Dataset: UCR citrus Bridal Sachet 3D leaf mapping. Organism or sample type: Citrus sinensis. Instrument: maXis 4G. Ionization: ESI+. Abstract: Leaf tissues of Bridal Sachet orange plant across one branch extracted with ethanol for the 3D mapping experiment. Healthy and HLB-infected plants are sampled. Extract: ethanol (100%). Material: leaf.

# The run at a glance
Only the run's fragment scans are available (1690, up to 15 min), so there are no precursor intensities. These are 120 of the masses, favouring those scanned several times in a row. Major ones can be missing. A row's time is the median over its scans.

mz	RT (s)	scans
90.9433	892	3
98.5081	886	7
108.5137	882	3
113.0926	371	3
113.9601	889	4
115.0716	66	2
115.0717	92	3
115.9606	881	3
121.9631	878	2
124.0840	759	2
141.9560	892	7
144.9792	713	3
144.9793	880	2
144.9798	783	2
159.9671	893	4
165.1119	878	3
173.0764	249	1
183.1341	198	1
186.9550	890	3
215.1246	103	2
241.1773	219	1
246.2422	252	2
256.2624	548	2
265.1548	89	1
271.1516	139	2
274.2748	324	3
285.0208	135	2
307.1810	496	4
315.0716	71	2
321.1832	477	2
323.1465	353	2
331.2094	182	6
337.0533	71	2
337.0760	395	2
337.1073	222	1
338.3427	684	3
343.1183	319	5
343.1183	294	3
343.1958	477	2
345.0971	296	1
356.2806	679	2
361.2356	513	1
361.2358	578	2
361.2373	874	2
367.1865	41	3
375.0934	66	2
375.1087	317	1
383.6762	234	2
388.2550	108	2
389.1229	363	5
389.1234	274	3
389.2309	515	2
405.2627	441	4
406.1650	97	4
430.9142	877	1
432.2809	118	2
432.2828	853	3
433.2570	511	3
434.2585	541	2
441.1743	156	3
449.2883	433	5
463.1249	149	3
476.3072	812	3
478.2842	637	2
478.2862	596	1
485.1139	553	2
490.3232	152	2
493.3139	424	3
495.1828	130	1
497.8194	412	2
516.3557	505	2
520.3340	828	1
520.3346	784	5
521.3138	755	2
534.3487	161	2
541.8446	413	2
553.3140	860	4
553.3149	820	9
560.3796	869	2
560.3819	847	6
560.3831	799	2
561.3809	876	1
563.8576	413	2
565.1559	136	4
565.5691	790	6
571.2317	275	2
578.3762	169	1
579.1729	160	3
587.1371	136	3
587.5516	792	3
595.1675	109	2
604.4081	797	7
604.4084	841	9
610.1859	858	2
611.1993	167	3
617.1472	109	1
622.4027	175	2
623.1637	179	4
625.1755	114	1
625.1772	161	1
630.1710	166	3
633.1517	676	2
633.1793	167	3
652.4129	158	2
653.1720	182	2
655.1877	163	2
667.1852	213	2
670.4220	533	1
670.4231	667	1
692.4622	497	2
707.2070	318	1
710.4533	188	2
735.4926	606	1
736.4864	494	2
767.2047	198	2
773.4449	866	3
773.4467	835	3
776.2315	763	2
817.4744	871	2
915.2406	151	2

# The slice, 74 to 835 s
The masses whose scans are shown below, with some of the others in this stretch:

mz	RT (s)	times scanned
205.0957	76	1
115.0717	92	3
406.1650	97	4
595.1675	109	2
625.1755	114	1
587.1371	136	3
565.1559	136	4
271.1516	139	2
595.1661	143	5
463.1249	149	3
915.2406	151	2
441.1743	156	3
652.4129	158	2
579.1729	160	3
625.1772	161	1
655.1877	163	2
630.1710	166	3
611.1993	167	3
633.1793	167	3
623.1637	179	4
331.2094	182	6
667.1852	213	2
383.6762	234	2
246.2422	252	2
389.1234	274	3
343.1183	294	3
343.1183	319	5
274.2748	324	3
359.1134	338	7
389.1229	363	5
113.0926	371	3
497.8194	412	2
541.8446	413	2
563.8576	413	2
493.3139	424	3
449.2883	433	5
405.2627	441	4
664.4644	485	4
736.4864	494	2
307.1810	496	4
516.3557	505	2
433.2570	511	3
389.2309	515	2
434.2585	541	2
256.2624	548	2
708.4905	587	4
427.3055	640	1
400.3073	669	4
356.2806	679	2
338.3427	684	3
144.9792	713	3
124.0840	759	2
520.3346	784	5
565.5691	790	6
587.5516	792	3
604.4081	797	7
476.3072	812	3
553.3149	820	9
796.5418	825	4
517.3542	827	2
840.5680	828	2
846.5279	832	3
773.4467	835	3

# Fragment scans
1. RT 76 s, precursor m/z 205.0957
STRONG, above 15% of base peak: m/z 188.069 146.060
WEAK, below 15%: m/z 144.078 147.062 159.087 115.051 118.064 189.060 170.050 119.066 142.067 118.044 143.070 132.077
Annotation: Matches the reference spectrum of Tryptophan. Formula C11H12N2O2, ion [M+H]+, structure NC(Cc1c[nH]c2ccccc12)C(=O)O. Could also be O=C(O)CNCc1c[nH]c2ccccc12.
Peaks:
- 118.064: C8H8N+ (loss of C3H5NO2)
- 146.060: C9H8NO+ (loss of C2H5NO)
- 188.069: C11H10NO2+ (loss of NH3)

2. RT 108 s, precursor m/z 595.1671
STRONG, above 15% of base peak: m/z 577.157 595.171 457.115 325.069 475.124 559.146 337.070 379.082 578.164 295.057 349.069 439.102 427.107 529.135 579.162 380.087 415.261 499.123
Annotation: Formula C27H30O15, ion [M+H]+. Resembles Vicenin 2 (O=c1cc(-c2ccc(O)cc2)oc2c(C3OC(CO)C(O)C(O)C3O)c(O)c(C3OC(CO)C(O)C(O)C3O)c(O)c12) but not peak for peak; possibly an isomer.
Peaks:
- 295.057: C17H11O5+
- 325.069: C18H13O6+
- 337.070: C19H13O6+
- 475.124: C23H23O11+
- 499.123: C25H23O11+
- 529.135: C26H25O12+
- 559.146: C27H27O13+ (loss of 2 H2O)
- 577.157: C27H29O14+ (loss of H2O)
- 595.171: C27H31O15+ precursor

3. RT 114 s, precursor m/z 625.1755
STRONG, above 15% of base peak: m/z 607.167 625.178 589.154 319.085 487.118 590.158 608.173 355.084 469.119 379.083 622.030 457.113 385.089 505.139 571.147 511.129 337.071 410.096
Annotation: The ion is C28H33O16+. Confidence 0.98.
Peaks:
- 319.085: C9H19O12+
- 337.071: C19H13O6+
- 355.084: C12H19O12+
- 379.083: C14H19O12+
- 385.089: C20H17O8+
- 469.119: C17H25O15+
- 487.118: C24H23O11+
- 511.129: C19H27O16+
- 571.147: C28H27O13+ (loss of 3 H2O)
- 589.154: C28H29O14+ (loss of 2 H2O)
- 607.167: C28H31O15+ (loss of H2O)
- 625.178: C28H33O16+ precursor

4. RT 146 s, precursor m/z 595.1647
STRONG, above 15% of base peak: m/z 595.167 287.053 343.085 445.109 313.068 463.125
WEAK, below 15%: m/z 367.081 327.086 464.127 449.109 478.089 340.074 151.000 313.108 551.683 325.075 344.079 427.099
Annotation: The ion is C27H31O15+. Confidence 0.99.
Peaks:
- 287.053: C15H11O6+
- 313.068: C17H13O6+
- 313.108: C18H17O5+
- 325.075: C11H17O11+
- 327.086: C18H15O6+
- 343.085: C11H19O12+
- 367.081: C20H15O7+
- 427.099: C22H19O9+
- 445.109: C22H21O10+
- 449.109: C21H21O11+
- 463.125: C22H23O11+
- 595.167: C27H31O15+ precursor

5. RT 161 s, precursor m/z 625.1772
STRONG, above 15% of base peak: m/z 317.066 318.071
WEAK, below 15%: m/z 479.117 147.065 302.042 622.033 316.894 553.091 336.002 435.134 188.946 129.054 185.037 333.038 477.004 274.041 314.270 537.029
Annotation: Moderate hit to isorhamnetin-3-O-rutinoside, COc1cc(-c2oc3cc(O)cc(O)c3c(=O)c2OC2OC(COC3OC(C)C(O)C(O)C3O)C(O)C(O)C2O)ccc1O; C28H32O16 as [M+H]+. The formula is firmer than the structure. The spectrum does not separate it from Isorhamnetin 3-O-neohesperidoside (COc1cc(-c2oc3cc(O)cc(O)c3c(=O)c2OC2OC(CO)C(O)C(O)C2OC2OC(C)C(O)C(O)C2O)ccc1O).
Peaks:
- 129.054: C6H9O3+
- 147.065: C6H11O4+
- 317.066: C16H13O7+
- 479.117: C22H23O12+

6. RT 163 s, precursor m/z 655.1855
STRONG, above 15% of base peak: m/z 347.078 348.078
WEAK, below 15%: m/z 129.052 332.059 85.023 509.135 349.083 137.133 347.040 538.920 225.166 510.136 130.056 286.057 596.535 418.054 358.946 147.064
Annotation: The ion is C29H35O17+. Confidence 1.00.
Peaks:
- 137.133: C10H17+
- 347.040: C16H11O9+

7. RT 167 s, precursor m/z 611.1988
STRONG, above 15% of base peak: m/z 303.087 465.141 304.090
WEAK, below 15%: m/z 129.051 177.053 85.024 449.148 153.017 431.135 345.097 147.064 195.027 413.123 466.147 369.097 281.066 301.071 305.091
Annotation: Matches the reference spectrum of Hesperidin. Formula C28H34O15, ion [M+H]+, structure COc1ccc(C2CC(=O)c3c(O)cc(OC4OC(COC5OC(C)C(O)C(O)C5O)C(O)C(O)C4O)cc3O2)cc1O. Regioisomers cannot be ruled out by MS2.
Peaks:
- 147.064: C6H11O4+
- 153.017: C7H5O4+
- 177.053: C10H9O3+
- 195.027: C9H7O5+
- 303.087: C16H15O6+
- 345.097: C18H17O7+
- 369.097: C20H17O7+
- 413.123: C22H21O8+
- 431.135: C22H23O9+
- 465.141: C22H25O11+

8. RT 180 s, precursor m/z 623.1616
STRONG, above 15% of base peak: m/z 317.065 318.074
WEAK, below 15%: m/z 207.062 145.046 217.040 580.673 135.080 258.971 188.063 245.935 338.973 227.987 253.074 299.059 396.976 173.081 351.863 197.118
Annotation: The ion is C28H31O16+. Confidence 0.97.
Peaks:
- 135.080: C9H11O+
- 173.081: C8H13O4+
- 197.118: C11H17O3+
- 299.059: C9H15O11+
- 317.065: C16H13O7+

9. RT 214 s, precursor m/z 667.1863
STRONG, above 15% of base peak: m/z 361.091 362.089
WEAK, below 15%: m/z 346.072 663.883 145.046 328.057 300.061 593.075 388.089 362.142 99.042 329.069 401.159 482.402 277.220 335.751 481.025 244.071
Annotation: The ion is C30H35O17+. Confidence 0.91.
Peaks:
- 329.069: C10H17O12+
- 361.091: C18H17O8+
- 401.159: C22H25O7+
- 481.025: C19H13O15+
Chance of each structure for C30H34O17 [M+H]+:
- 0.07 Sudachiin C, COc1cc(-c2cc(=O)c3c(O)c(OC)c(OC4OC(COC(=O)CC(C)(O)COC=O)C(O)C(O)C4O)c(OC)c3o2)ccc1O
- 0.03 Sudachiin B, COc1cc(-c2cc(=O)c3c(O)c(OC)c(O)c(OC)c3o2)ccc1OC1OC(COC(=O)CC(C)(O)COC=O)C(O)C(O)C1O
- 0.90 none of these

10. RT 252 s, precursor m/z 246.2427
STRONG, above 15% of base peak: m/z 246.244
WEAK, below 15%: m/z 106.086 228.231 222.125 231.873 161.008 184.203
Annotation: The ion is C14H32NO2+. Confidence 0.98.
Peaks:
- 106.086: C4H12NO2+
- 228.231: C14H30NO+ (loss of H2O)
- 246.244: C14H32NO2+ precursor

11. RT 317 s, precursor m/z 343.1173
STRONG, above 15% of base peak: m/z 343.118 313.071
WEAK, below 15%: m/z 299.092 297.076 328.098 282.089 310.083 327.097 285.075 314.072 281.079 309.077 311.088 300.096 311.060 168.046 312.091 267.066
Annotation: Formula C19H18O6, ion [M+H]+. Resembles Scutellarein tetramethyl ether (O(C)c1ccc(-c2cc(=O)c3c(OC)c(OC)c(OC)cc3o2)cc1) but not peak for peak; possibly an isomer.
Peaks:
- 267.066: C16H11O4+ (loss of C3H8O2)
- 281.079: C17H13O4+ (loss of C2H6O2)
- 285.075: C16H13O5+ (loss of C3H6O)
- 297.076: C17H13O5+ (loss of C2H6O)
- 299.092: C17H15O5+ (loss of C2H4O)
- 309.077: C18H13O5+
- 313.071: C17H13O6+ (loss of C2H6)
- 343.118: C19H19O6+ precursor

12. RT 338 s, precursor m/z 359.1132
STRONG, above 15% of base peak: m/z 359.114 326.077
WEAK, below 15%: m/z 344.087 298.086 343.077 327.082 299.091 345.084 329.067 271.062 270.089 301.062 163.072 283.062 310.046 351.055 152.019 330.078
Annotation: C19H19O7+; most likely C19H18O7 as [M+H]+. No structure assigned. Confidence 0.91.
Peaks:
- 329.067: C17H13O7+ (loss of C2H6)
- 343.077: C18H15O7+ (loss of CH4)
- 359.114: C19H19O7+ precursor
Chance of each structure for C19H18O7 [M+H]+:
- 0.25 COc1cc(OC)c2c(=O)c(O)c(-c3ccc(OC)c(OC)c3)oc2c1
- 0.75 none of these

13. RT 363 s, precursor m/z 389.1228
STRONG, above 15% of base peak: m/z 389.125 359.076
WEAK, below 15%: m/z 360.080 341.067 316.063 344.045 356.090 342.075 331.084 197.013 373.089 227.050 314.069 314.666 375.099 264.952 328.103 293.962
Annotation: C20H21O8+; most likely C20H20O8 as [M+H]+. No structure assigned. Confidence 0.98. Class: Flavonoids.
Peaks:
- 341.067: C18H13O7+
- 359.076: C18H15O8+ (loss of C2H6)
- 373.089: C19H17O8+ (loss of CH4)
- 389.125: C20H21O8+ precursor
Chance of each structure for C20H20O8 [M+H]+:
- 0.14 5-Demethylnobiletin, COc1ccc(-c2cc(=O)c3c(O)c(OC)c(OC)c(OC)c3o2)cc1OC
- 0.08 UNII-8YB4C23QVN, COc1ccc(-c2cc(=O)c3c(OC)c(OC)c(O)c(OC)c3o2)cc1OC
- 0.04 4'-hydroxy-3',5,6,7,8-pentamethoxyflavone, COc1cc(-c2cc(=O)c3c(OC)c(OC)c(OC)c(OC)c3o2)ccc1O
- 0.74 none of these

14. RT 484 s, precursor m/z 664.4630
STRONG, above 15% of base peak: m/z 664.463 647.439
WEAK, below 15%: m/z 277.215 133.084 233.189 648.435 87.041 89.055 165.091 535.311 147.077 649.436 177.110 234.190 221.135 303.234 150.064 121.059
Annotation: The ion is C34H66NO11+. Confidence 0.99.
Peaks:
- 165.091: C10H13O2+
- 277.215: C18H29O2+
- 535.311: C26H47O11+
- 647.439: C34H63O11+ (loss of NH3)
- 648.435: C33H62NO11+ (loss of CH4)
- 664.463: C34H66NO11+ precursor

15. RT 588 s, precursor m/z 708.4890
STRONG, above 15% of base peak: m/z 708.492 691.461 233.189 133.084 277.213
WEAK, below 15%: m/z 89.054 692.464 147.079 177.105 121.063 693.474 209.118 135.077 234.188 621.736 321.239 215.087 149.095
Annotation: C36H70NO12+; most likely C36H66O12 as [M+NH4]+. No structure assigned. Confidence 0.94.
Peaks:
- 147.079: C10H11O+
- 149.095: C10H13O+
- 209.118: C12H17O3+
- 215.087: C17H11+
- 277.213: C18H29O2+
- 321.239: C20H33O3+
- 691.461: C36H67O12+ (loss of NH3)
- 708.492: C36H70NO12+ precursor
Chance of each structure for C36H66O12 [M+NH4]+:
- 0.51 Octoxynol-11, CC(C)(C)CC(C)(C)c1ccc(OCCOCCOCCOCCOCCOCCOCCOCCOCCOCCOCCO)cc1
- 0.11 CCCCCCCCc1ccc(OCCOCCOCCOCCOCCOCCOCCOCCOCCOCCOCCO)cc1
- 0.38 none of these

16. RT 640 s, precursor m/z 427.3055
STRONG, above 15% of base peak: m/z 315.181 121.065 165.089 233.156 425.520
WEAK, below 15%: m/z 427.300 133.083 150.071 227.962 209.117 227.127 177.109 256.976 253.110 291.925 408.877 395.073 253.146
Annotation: The ion is C24H43O6+. Another ion of the same compound would help confirm this. Confidence 0.95.
Peaks:
- 165.089: C10H13O2+
- 209.117: C12H17O3+
- 227.127: C12H19O4+
- 315.181: C16H27O6+
- 427.300: C24H43O6+ precursor

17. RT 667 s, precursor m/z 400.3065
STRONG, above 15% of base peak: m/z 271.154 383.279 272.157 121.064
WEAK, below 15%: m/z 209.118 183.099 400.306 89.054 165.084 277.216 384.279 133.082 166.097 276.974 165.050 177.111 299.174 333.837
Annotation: C22H42NO5+; most likely C22H38O5 as [M+NH4]+. No structure assigned. Confidence 0.94.
Peaks:
- 183.099: C10H15O3+
- 209.118: C12H17O3+
- 271.154: C14H23O5+
- 383.279: C22H39O5+ (loss of NH3)
- 400.306: C22H42NO5+ precursor
Chance of each structure for C22H38O5 [M+NH4]+:
- 0.52 Triton X-45(n=4), CC(C)(C)CC(C)(C)c1ccc(OCCOCCOCCOCCO)cc1
- 0.03 CCCCCC(C)(C)c1ccc(OCCOCCOCCOCCO)cc1
- 0.45 none of these

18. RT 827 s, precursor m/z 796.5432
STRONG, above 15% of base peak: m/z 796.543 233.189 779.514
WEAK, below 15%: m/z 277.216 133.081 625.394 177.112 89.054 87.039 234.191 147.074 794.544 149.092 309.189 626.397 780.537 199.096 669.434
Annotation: [M+NH4]+ of C40H74O14; a weak lead is Triton X-100.13, CC(C)(C)CC(C)(C)c1ccc(OCCOCCOCCOCCOCCOCCOCCOCCOCCOCCOCCOCCOCCO)cc1 or something close to it. This scan alone may not settle the call. Confidence 0.51.
Peaks:
- 199.096: C10H15O4+
- 277.216: C18H29O2+
- 309.189: C14H29O7+
- 669.434: C33H65O13+
- 779.514: C40H75O14+ (loss of NH3)
- 796.543: C40H78NO14+ precursor
Chance of each structure for C40H74O14 [M+NH4]+:
- 0.30 Triton X-100.13, CC(C)(C)CC(C)(C)c1ccc(OCCOCCOCCOCCOCCOCCOCCOCCOCCOCCOCCOCCOCCO)cc1
- 0.12 CCCCCCCCc1ccc(OCCOCCOCCOCCOCCOCCOCCOCCOCCOCCOCCOCCOCCO)cc1
- 0.58 none of these

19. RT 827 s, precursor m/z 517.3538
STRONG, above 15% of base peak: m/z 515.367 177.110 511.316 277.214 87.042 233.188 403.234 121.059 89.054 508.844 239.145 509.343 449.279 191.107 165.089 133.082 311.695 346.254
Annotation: Ion formula probably C28H51O8+. What was isolated is the M+2 isotope of that ion.

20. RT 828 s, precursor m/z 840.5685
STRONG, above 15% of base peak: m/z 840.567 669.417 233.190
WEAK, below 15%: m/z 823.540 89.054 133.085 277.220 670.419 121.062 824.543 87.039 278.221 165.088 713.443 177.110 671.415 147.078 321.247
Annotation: The ion is C42H82NO15+. This scan alone may not settle the call.

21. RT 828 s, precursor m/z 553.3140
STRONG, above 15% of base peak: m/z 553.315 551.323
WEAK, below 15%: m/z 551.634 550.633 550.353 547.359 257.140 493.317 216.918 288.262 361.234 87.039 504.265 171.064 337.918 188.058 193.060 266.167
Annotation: Ion formula probably C28H50KO8+. Another ion of the same compound would help confirm this.

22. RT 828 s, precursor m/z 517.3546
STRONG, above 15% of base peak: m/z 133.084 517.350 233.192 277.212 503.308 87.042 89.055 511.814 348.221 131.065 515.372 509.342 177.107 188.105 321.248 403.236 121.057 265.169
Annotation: Ion formula probably C28H51O8+. What was isolated is the M+2 isotope of that ion.

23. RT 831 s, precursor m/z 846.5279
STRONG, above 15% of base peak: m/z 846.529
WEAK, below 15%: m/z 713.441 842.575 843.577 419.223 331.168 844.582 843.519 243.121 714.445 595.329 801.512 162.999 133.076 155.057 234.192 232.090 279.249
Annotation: The ion is C36H80NO20+. Another ion of the same compound would help confirm this.

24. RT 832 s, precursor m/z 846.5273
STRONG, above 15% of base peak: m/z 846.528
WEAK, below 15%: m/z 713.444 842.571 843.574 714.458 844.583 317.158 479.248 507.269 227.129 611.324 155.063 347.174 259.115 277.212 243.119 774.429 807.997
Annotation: The ion is C36H80NO20+. Another ion of the same compound would help confirm this.

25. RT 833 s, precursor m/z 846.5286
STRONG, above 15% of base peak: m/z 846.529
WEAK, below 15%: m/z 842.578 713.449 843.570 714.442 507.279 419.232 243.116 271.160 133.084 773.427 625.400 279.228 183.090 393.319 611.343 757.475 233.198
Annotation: The ion is C36H80NO20+. Another ion of the same compound would help confirm this.

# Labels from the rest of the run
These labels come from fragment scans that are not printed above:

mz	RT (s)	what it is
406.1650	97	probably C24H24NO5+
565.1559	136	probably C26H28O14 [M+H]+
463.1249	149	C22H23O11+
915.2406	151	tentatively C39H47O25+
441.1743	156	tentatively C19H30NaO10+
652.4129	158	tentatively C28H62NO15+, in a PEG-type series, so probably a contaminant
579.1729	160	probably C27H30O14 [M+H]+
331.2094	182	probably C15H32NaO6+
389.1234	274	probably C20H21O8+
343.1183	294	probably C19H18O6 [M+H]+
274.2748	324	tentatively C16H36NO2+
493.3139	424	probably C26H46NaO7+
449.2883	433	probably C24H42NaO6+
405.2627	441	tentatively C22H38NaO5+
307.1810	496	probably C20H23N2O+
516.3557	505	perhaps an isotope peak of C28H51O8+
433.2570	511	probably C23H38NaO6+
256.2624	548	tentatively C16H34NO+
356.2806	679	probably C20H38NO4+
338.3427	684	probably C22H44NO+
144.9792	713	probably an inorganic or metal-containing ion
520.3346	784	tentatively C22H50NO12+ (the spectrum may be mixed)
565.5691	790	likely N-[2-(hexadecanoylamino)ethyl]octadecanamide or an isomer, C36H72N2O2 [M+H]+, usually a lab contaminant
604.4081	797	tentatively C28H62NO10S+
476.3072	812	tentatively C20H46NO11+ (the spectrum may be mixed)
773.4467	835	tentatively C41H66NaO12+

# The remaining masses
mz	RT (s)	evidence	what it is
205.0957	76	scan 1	putatively Tryptophan or an isomer, C11H12N2O2 [M+H]+
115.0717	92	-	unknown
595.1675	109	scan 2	tentatively Vicenin 2 or an isomer, C27H30O15 [M+H]+
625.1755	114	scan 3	C28H33O16+
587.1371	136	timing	probably [M+Na]+ of the molecule that gives 565.1559 (C26H28O14)
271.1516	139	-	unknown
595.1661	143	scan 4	C27H31O15+
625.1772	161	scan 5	tentatively isorhamnetin-3-O-rutinoside or an isomer, C28H32O16 [M+H]+
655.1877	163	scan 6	C29H35O17+
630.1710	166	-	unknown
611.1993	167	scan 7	putatively Hesperidin or an isomer, C28H34O15 [M+H]+
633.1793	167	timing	probably [M+Na]+ of the molecule that gives 611.1993 (putatively Hesperidin or an isomer)
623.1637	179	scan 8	C28H31O16+
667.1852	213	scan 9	C30H35O17+
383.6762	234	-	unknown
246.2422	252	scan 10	C14H32NO2+
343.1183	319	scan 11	tentatively Scutellarein tetramethyl ether or an isomer, C19H18O6 [M+H]+
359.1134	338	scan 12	probably C19H18O7 [M+H]+
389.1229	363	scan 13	probably C20H20O8 [M+H]+
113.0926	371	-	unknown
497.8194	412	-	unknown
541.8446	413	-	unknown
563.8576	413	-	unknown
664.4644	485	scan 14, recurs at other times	C34H66NO11+ (perhaps background, or a peak's tail)
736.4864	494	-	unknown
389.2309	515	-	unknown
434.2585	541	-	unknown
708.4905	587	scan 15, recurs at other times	probably C36H66O12 [M+NH4]+ (perhaps background, or a peak's tail)
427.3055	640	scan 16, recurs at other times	probably C24H43O6+ (perhaps background, or a peak's tail)
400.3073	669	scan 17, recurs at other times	probably C22H38O5 [M+NH4]+ (perhaps background, or a peak's tail)
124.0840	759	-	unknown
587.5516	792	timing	probably [M+Na]+ of the molecule that gives 565.5691 (likely N-[2-(hexadecanoylamino)ethyl]octadecanamide or an isomer), usually a lab contaminant
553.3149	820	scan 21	tentatively C28H50KO8+
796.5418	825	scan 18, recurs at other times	tentatively Triton X-100.13 or an isomer, C40H74O14 [M+NH4]+, usually a lab contaminant (perhaps background, or a peak's tail)
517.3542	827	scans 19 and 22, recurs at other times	perhaps an isotope peak of C28H51O8+ (perhaps background, or a peak's tail)
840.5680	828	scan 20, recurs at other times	probably C42H82NO15+ (perhaps background, or a peak's tail)
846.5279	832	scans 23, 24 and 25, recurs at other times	probably C36H80NO20+ (perhaps background, or a peak's tail)

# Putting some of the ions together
- At 136 s, 2 masses probably come from one molecule, C26H28O14: 565.1559 [M+H]+ and 587.1371 [M+Na]+.
- At 167 s, 2 masses probably come from one molecule, putatively Hesperidin or an isomer (C28H34O15): 611.1993 [M+H]+ and 633.1793 [M+Na]+.
- At 790 s, 2 masses probably come from one molecule, likely N-[2-(hexadecanoylamino)ethyl]octadecanamide or an isomer (C36H72N2O2), usually a lab contaminant: 565.5691 [M+H]+ and 587.5516 [M+Na]+.